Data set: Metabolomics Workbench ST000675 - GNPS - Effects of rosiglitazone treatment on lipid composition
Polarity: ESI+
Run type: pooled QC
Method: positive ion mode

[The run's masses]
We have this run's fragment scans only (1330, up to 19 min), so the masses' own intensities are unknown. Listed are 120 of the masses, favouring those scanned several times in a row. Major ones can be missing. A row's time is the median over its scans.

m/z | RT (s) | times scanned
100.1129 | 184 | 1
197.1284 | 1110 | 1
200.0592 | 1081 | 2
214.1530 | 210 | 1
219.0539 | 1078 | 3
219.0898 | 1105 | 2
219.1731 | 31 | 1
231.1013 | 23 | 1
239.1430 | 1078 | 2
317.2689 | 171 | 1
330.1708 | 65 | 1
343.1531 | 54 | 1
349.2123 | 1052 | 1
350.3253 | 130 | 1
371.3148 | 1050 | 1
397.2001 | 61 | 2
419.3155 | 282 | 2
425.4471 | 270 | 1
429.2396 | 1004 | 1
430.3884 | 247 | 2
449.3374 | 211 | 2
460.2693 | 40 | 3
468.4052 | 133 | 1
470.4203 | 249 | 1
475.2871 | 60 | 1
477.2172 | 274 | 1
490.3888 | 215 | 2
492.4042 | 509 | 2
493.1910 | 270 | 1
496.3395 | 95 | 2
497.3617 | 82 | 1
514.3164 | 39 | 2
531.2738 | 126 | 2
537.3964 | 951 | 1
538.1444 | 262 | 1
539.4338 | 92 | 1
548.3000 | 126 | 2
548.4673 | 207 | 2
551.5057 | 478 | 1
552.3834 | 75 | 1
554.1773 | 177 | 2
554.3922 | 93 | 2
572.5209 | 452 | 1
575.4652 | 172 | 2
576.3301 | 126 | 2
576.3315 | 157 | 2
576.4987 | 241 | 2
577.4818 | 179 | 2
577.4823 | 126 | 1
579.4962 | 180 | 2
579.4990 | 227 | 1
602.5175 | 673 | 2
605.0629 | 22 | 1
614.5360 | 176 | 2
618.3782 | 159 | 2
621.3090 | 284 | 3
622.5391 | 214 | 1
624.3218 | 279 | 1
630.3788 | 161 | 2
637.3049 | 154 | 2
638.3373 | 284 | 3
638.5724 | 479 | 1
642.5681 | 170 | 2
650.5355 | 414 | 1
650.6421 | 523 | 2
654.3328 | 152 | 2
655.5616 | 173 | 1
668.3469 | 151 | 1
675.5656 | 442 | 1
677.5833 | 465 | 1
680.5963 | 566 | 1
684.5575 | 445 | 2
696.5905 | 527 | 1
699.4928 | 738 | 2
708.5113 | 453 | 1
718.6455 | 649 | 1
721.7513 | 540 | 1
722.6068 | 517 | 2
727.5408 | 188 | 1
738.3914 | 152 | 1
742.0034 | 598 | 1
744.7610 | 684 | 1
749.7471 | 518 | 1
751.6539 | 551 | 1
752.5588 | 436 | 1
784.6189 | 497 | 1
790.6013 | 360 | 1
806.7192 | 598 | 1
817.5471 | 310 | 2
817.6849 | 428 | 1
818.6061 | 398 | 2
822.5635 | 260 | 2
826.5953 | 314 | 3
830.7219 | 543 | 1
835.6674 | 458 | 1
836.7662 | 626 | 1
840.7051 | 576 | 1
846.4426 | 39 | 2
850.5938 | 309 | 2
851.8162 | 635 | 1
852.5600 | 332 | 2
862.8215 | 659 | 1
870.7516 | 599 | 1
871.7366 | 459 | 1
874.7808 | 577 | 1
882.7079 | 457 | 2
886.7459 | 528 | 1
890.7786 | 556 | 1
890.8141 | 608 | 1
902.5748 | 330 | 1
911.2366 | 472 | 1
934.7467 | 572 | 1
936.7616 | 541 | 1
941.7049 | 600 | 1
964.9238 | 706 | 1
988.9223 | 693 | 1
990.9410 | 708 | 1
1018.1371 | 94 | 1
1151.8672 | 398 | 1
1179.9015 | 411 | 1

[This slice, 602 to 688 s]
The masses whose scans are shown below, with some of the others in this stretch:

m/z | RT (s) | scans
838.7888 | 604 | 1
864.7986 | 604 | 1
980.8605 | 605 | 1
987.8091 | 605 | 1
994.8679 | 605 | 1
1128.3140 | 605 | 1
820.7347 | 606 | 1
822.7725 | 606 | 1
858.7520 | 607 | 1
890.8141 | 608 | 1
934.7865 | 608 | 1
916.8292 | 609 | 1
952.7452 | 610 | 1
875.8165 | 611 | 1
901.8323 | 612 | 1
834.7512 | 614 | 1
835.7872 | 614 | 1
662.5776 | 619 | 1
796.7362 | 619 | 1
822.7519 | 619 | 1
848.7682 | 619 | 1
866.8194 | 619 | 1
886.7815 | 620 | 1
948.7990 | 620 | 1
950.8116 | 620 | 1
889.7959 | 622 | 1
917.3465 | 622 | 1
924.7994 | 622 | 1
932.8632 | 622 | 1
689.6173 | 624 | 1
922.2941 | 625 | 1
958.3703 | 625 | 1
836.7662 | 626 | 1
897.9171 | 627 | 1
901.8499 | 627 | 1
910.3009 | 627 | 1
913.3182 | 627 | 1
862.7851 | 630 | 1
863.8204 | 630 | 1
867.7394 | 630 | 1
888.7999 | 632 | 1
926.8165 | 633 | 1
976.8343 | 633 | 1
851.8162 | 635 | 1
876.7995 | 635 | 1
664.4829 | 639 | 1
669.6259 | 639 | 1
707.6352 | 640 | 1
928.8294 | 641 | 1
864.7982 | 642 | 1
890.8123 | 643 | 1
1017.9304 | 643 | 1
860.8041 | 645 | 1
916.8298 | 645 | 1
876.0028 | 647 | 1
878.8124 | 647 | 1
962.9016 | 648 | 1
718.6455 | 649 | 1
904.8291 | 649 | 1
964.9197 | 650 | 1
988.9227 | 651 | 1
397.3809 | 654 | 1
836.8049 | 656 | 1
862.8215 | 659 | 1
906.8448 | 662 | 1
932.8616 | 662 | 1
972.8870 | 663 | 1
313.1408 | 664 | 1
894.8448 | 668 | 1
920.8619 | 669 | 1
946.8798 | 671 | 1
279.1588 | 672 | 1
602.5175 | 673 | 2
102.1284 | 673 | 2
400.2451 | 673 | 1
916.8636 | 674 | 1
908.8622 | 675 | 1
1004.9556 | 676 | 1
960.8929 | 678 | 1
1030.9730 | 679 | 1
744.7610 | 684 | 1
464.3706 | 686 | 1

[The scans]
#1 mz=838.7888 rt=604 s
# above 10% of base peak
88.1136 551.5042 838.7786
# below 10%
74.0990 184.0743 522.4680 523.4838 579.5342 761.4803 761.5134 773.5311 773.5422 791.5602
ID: The ion is C52H104NO6+. This scan alone may not settle the call.

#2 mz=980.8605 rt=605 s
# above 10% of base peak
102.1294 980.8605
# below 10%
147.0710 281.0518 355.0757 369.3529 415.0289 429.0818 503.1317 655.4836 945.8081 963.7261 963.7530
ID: The ion is C63H114NO6+. This scan alone may not settle the call.

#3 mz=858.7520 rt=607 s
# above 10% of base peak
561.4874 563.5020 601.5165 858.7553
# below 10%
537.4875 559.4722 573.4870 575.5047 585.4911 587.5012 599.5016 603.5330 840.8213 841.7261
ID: Level 3: TG 51:4 | C54H96O6 | [M+NH4]+.
Peak assignments: 537.4875 C34H65O4+ | 559.4722 C36H63O4+ | 561.4874 C36H65O4+ | 563.5020 C36H67O4+ | 573.4870 C37H65O4+ | 575.5047 C37H67O4+ | 585.4911 C38H65O4+ | 587.5012 C38H67O4+ | 599.5016 C39H67O4+ | 601.5165 C39H69O4+ | 603.5330 C39H71O4+ | 841.7261 C54H97O6+ (NH3 lost) | 858.7553 C54H100NO6+ precursor

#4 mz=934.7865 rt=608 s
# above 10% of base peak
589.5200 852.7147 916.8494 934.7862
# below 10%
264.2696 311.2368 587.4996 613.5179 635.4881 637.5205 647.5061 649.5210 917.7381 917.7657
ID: The ion is C60H104NO6+. Class: Glycerolipids.
Peak assignments: 264.2696 C18H34N+ | 311.2368 C22H31O+ | 589.5200 C38H69O4+ | 613.5179 C40H69O4+ | 635.4881 C41H65NO4+• | 637.5205 C42H69O4+ | 647.5061 C43H67O4+ | 649.5210 C43H69O4+ | 852.7147 C54H94NO6+ (C6H10 lost) | 917.7657 C60H101O6+ (NH3 lost) | 934.7862 C60H104NO6+ precursor

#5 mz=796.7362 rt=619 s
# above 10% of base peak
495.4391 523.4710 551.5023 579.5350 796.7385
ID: Lipid: TG 46:0 (C49H94O6, [M+NH4]+).
Peak assignments: 495.4391 C31H59O4+ | 523.4710 C33H63O4+ | 551.5023 C35H67O4+ | 579.5350 C37H71O4+ | 796.7385 C49H98NO6+ precursor

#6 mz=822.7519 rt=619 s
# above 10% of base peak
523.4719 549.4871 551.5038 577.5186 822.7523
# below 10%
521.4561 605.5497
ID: triacylglycerol; TG 48:1; C51H96O6; [M+NH4]+. Sum composition; the individual chains are not resolved.
Peak assignments: 521.4561 C33H61O4+ | 523.4719 C33H63O4+ | 549.4871 C35H65O4+ | 551.5038 C35H67O4+ | 577.5186 C37H69O4+ | 605.5497 C39H73O4+ | 822.7523 C51H100NO6+ precursor

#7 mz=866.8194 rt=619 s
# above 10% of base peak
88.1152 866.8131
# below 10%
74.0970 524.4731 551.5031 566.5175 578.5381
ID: Best ion formula, uncertain: C54H108NO6+.

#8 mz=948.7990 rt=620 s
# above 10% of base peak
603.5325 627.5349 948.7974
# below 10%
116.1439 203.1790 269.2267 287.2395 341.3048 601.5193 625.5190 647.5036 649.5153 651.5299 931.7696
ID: The ion is C61H106NO6+. Class: Glycerolipids.
Peak assignments: 203.1790 C15H23+ | 269.2267 C20H29+ | 341.3048 C21H41O3+ | 601.5193 C39H69O4+ | 603.5325 C39H71O4+ | 625.5190 C41H69O4+ | 627.5349 C41H71O4+ | 647.5036 C43H67O4+ | 948.7974 C61H106NO6+ precursor

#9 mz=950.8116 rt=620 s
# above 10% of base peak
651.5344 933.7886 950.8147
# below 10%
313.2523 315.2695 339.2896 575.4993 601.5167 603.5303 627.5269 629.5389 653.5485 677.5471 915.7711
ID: triacylglycerol; TG 58:7; C61H104O6; [M+NH4]+.
Peak assignments: 313.2523 C22H33O+ | 315.2695 C22H35O+ | 339.2896 C21H39O3+ | 601.5167 C39H69O4+ | 651.5344 C43H71O4+ | 653.5485 C43H73O4+ | 677.5471 C45H73O4+ | 933.7886 C61H105O6+ (NH3 lost) | 950.8147 C61H108NO6+ precursor

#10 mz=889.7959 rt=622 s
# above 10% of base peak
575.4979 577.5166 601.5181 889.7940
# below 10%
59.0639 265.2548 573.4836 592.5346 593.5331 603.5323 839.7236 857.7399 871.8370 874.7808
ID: The ion is C55H105N2O6+. This ion alone may not settle the call.
Peak assignments: 265.2548 C18H33O+ | 573.4836 C32H65N2O6+ | 575.4979 C32H67N2O6+ | 592.5346 C37H70NO4+ | 889.7940 C55H105N2O6+ precursor

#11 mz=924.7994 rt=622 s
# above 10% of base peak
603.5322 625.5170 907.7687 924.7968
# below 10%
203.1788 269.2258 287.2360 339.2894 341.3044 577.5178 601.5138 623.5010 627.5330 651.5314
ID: The ion is C59H106NO6+.
Peak assignments: 203.1788 C15H23+ | 269.2258 C20H29+ | 287.2360 C20H31O+ | 339.2894 C21H39O3+ | 341.3044 C21H41O3+ | 577.5178 C37H69O4+ | 603.5322 C39H71O4+ | 623.5010 C41H67O4+ | 625.5170 C41H69O4+ | 627.5330 C41H71O4+ | 651.5314 C43H71O4+ | 924.7968 C59H106NO6+ precursor

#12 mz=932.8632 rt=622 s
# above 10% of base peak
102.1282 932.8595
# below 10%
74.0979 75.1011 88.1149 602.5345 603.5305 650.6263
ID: Best ion formula, uncertain: C59H114NO6+. This spectrum alone may not be enough to confirm it.
Peak assignments: 602.5345 C35H72NO6+ | 932.8595 C59H114NO6+ precursor

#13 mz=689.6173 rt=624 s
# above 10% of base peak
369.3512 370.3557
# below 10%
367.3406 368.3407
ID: Best ion formula, uncertain: C48H81O2+.

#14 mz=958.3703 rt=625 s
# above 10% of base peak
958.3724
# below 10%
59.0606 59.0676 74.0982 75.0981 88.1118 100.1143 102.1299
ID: By mass alone: 88.1118 C5H14N+, 59.0606 C2H7N2+.

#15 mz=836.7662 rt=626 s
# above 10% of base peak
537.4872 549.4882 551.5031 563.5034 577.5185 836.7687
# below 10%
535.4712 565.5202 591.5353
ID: [M+NH4]+ of TG 49:1, C52H98O6 (rule-based lipid annotation).
Peak assignments: 535.4712 C34H63O4+ | 537.4872 C34H65O4+ | 549.4882 C35H65O4+ | 551.5031 C35H67O4+ | 563.5034 C36H67O4+ | 565.5202 C36H69O4+ | 577.5185 C37H69O4+ | 591.5353 C38H71O4+ | 836.7687 C52H102NO6+ precursor

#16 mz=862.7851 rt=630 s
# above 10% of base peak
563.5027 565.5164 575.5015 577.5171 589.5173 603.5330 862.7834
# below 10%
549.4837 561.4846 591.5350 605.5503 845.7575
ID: triacylglycerol; TG 51:2; C54H100O6; [M+NH4]+.
Peak assignments: 561.4846 C36H65O4+ | 563.5027 C36H67O4+ | 565.5164 C36H69O4+ | 575.5015 C37H67O4+ | 577.5171 C37H69O4+ | 589.5173 C38H69O4+ | 591.5350 C38H71O4+ | 603.5330 C39H71O4+ | 605.5503 C39H73O4+ | 845.7575 C54H101O6+ (NH3 lost) | 862.7834 C54H104NO6+ precursor

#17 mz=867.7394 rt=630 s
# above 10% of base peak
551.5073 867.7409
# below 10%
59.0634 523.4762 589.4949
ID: Appears at about the same time as scan 16, and together they fit one molecule, C54H100O6, as [M+NH4]+ there and [M+Na]+ here. That would make the ion C54H100NaO6+.
Peak assignments: 523.4762 C33H63O4+ | 551.5073 C35H67O4+ | 867.7409 C54H100NaO6+ precursor

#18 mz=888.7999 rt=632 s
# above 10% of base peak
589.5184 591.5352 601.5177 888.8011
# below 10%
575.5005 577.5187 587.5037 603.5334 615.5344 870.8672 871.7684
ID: Level 3: TG 53:3 | C56H102O6 | [M+NH4]+.
Peak assignments: 575.5005 C37H67O4+ | 577.5187 C37H69O4+ | 587.5037 C38H67O4+ | 589.5184 C38H69O4+ | 591.5352 C38H71O4+ | 601.5177 C39H69O4+ | 603.5334 C39H71O4+ | 615.5344 C40H71O4+ | 888.8011 C56H106NO6+ precursor

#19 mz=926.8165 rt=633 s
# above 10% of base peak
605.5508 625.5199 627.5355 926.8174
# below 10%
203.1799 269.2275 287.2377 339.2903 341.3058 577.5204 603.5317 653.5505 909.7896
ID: Level 3: TG 56:5 | C59H104O6 | [M+NH4]+.
Peak assignments: 203.1799 C15H23+ | 269.2275 C20H29+ | 287.2377 C20H31O+ | 339.2903 C21H39O3+ | 341.3058 C21H41O3+ | 577.5204 C37H69O4+ | 603.5317 C39H71O4+ | 605.5508 C39H73O4+ | 625.5199 C41H69O4+ | 627.5355 C41H71O4+ | 653.5505 C43H73O4+ | 909.7896 C59H105O6+ (NH3 lost) | 926.8174 C59H108NO6+ precursor

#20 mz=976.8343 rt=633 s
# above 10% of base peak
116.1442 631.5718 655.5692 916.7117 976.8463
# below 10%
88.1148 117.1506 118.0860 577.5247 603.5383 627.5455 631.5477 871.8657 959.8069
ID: Best ion formula, uncertain: C63H110NO6+.
Peak assignments: 577.5247 C40H67NO+• | 631.5477 C44H71O2+ | 655.5692 C43H75O4+ | 959.8069 C63H107O6+ (NH3 lost)

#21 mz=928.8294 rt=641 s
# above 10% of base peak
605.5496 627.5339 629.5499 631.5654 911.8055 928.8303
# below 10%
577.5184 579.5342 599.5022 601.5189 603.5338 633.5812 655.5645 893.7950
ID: [M+NH4]+ of TG 56:4, C59H106O6 (rule-based lipid annotation). Only the total of carbons and double bonds is known.
Peak assignments: 577.5184 C37H69O4+ | 579.5342 C37H71O4+ | 599.5022 C39H67O4+ | 601.5189 C39H69O4+ | 603.5338 C39H71O4+ | 605.5496 C39H73O4+ | 627.5339 C41H71O4+ | 629.5499 C41H73O4+ | 631.5654 C41H75O4+ | 633.5812 C41H77O4+ | 655.5645 C43H75O4+ | 893.7950 C59H105O5+ (H2O + NH3 lost) | 911.8055 C59H107O6+ (NH3 lost) | 928.8303 C59H110NO6+ precursor

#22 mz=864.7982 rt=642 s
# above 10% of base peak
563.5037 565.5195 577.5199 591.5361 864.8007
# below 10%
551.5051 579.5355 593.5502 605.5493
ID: Level 3: TG 51:1 | C54H102O6 | [M+NH4]+.
Peak assignments: 551.5051 C35H67O4+ | 563.5037 C36H67O4+ | 565.5195 C36H69O4+ | 577.5199 C37H69O4+ | 579.5355 C37H71O4+ | 591.5361 C38H71O4+ | 593.5502 C38H73O4+ | 605.5493 C39H73O4+ | 864.8007 C54H106NO6+ precursor

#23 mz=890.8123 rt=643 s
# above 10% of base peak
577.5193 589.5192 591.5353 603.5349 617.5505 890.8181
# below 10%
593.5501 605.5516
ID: Level 3: TG 53:2 | C56H104O6 | [M+NH4]+.
Peak assignments: 577.5193 C37H69O4+ | 589.5192 C38H69O4+ | 591.5353 C38H71O4+ | 593.5501 C38H73O4+ | 603.5349 C39H71O4+ | 605.5516 C39H73O4+ | 617.5505 C40H73O4+ | 890.8181 C56H108NO6+ precursor

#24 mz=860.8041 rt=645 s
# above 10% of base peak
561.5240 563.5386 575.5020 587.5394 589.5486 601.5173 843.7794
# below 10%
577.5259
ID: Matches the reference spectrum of TG O-52:3: C55H102O5, ion [M+NH4]+.
Peak assignments: 561.5240 C37H69O3+ | 563.5386 C37H71O3+ | 587.5394 C39H71O3+

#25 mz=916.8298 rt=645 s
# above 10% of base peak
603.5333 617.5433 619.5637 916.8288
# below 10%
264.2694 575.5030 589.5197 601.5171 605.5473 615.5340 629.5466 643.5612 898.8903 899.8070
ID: [M+NH4]+ of TG 55:3, C58H106O6 (rule-based lipid annotation).
Peak assignments: 264.2694 C18H34N+ | 575.5030 C37H67O4+ | 589.5197 C38H69O4+ | 601.5171 C39H69O4+ | 603.5333 C39H71O4+ | 605.5473 C39H73O4+ | 615.5340 C40H71O4+ | 619.5637 C40H75O4+ | 899.8070 C58H107O6+ (NH3 lost) | 916.8288 C58H110NO6+ precursor

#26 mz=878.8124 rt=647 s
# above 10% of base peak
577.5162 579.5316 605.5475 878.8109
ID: Lipid: TG 52:1 (C55H104O6, [M+NH4]+).
Peak assignments: 577.5162 C37H69O4+ | 579.5316 C37H71O4+ | 605.5475 C39H73O4+ | 878.8109 C55H108NO6+ precursor

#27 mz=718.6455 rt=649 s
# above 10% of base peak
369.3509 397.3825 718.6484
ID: Level 3: CE 22:4 | C49H80O2 | [M+NH4]+. The chain is known only by its carbons and double bonds.
Peak assignments: 369.3509 C27H45+ | 397.3825 C29H49+ | 718.6484 C49H84NO2+ precursor

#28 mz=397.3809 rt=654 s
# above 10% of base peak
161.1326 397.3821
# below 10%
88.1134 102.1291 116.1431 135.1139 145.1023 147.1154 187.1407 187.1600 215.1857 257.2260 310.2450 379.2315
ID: By mass alone: 161.1326 C12H17+, 145.1023 C11H13+, 116.1431 C7H18N+.

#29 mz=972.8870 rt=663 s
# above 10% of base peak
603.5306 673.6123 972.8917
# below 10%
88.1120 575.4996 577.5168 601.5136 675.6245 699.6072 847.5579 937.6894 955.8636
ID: Ion C62H118NO6+, likely [M+NH4]+ of C62H114O6; structure open. Class: Glycerolipids. This scan alone may not settle the call.
Peak assignments: 577.5168 C37H69O4+ | 673.6123 C44H81O4+ | 955.8636 C62H115O6+ (NH3 lost) | 972.8917 C62H118NO6+ precursor

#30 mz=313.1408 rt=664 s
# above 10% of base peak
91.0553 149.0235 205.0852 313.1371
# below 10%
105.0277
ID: By mass alone: 91.0553 C7H7+. Possible markers: 91.0553 (benzyl or tropylium). Formula candidates: C19H21O4+ 0.31.

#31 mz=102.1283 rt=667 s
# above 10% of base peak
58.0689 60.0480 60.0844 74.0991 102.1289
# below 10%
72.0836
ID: Best ion formula, uncertain: C6H16N+.

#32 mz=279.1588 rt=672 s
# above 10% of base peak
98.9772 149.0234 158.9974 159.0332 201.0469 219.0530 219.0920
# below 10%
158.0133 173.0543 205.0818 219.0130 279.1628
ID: Probably not a sample metabolite as such: calcium adduct ion, CaC10H27N2O4+.

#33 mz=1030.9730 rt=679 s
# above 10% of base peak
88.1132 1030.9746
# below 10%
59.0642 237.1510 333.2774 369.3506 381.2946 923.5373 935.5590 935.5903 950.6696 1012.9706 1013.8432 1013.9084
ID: Ion C66H128NO6+, likely [M+H]+ of C66H127NO6; structure open.

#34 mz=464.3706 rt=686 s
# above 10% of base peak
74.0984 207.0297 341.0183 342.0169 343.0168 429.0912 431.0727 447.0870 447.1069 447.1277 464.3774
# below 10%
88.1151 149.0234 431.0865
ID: Best ion formula, uncertain: C28H50NO4+. This scan alone may not settle the call. Some main peaks are unassigned, so the spectrum may be mixed.

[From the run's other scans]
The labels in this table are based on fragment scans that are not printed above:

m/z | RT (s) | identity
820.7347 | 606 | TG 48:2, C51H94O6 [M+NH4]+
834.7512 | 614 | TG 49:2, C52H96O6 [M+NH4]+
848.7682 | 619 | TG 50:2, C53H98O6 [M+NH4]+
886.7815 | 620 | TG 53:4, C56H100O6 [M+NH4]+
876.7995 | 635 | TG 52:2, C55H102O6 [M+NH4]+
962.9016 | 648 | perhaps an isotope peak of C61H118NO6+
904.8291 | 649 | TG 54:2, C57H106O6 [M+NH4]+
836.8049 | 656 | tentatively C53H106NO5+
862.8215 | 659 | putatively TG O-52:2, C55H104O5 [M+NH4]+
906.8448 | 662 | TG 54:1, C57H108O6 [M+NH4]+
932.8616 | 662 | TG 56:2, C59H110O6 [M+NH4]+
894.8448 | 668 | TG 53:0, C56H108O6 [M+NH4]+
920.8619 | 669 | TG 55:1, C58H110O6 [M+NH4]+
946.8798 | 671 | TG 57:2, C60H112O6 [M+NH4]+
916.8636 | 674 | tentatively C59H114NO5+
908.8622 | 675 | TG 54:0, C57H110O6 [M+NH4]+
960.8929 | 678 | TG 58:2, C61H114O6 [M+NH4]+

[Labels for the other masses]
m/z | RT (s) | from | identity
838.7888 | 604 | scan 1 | probably C52H104NO6+
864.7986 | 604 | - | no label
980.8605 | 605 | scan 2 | probably C63H114NO6+
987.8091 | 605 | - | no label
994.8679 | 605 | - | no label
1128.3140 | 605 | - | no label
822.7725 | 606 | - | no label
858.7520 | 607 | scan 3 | TG 51:4, C54H96O6 [M+NH4]+
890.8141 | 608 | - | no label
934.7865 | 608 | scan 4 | C60H104NO6+
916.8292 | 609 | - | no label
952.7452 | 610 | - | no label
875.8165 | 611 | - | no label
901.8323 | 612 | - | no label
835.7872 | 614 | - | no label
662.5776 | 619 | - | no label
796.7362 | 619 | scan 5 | TG 46:0, C49H94O6 [M+NH4]+
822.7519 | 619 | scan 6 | TG 48:1, C51H96O6 [M+NH4]+
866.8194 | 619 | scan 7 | tentatively C54H108NO6+
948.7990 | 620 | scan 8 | C61H106NO6+
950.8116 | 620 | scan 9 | TG 58:7, C61H104O6 [M+NH4]+
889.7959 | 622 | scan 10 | probably C55H105N2O6+
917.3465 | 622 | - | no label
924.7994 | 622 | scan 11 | C59H106NO6+
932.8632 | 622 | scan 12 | tentatively C59H114NO6+
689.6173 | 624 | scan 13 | tentatively C48H81O2+
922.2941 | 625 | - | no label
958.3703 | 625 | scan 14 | no label
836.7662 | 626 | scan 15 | TG 49:1, C52H98O6 [M+NH4]+
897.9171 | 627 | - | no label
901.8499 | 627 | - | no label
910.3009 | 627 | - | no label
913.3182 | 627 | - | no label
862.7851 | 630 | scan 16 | TG 51:2, C54H100O6 [M+NH4]+
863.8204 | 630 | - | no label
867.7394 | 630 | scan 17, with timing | probably [M+Na]+ of the molecule that gives 862.7851 (TG 51:2)
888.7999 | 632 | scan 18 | TG 53:3, C56H102O6 [M+NH4]+
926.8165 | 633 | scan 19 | TG 56:5, C59H104O6 [M+NH4]+
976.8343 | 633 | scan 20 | tentatively C63H110NO6+
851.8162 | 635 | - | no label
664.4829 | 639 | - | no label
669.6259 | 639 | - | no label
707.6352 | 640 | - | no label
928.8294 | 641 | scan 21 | TG 56:4, C59H106O6 [M+NH4]+
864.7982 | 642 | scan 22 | TG 51:1, C54H102O6 [M+NH4]+
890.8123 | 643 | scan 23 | TG 53:2, C56H104O6 [M+NH4]+
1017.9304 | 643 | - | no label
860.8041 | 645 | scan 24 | putatively TG O-52:3, C55H102O5 [M+NH4]+
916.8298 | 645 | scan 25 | TG 55:3, C58H106O6 [M+NH4]+
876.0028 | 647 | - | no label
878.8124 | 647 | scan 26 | TG 52:1, C55H104O6 [M+NH4]+
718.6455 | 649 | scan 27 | CE 22:4, C49H80O2 [M+NH4]+
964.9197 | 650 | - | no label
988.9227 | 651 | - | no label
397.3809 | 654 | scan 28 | no label
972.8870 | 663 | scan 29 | probably C62H114O6 [M+NH4]+
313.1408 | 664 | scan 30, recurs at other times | no label (perhaps background, or a peak's tail)
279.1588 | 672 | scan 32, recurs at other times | probably a calcium adduct ion (perhaps background, or a peak's tail)
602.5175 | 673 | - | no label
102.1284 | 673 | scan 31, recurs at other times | tentatively C6H16N+ (perhaps background, or a peak's tail)
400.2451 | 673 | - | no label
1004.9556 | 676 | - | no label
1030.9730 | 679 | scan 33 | probably C66H127NO6 [M+H]+
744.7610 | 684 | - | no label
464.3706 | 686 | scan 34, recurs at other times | tentatively C28H50NO4+ (the spectrum may be mixed) (perhaps background, or a peak's tail)

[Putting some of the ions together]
- At 630 s, 2 masses probably come from one molecule, TG 51:2 (C54H100O6): 862.7851 [M+NH4]+ and 867.7394 [M+Na]+.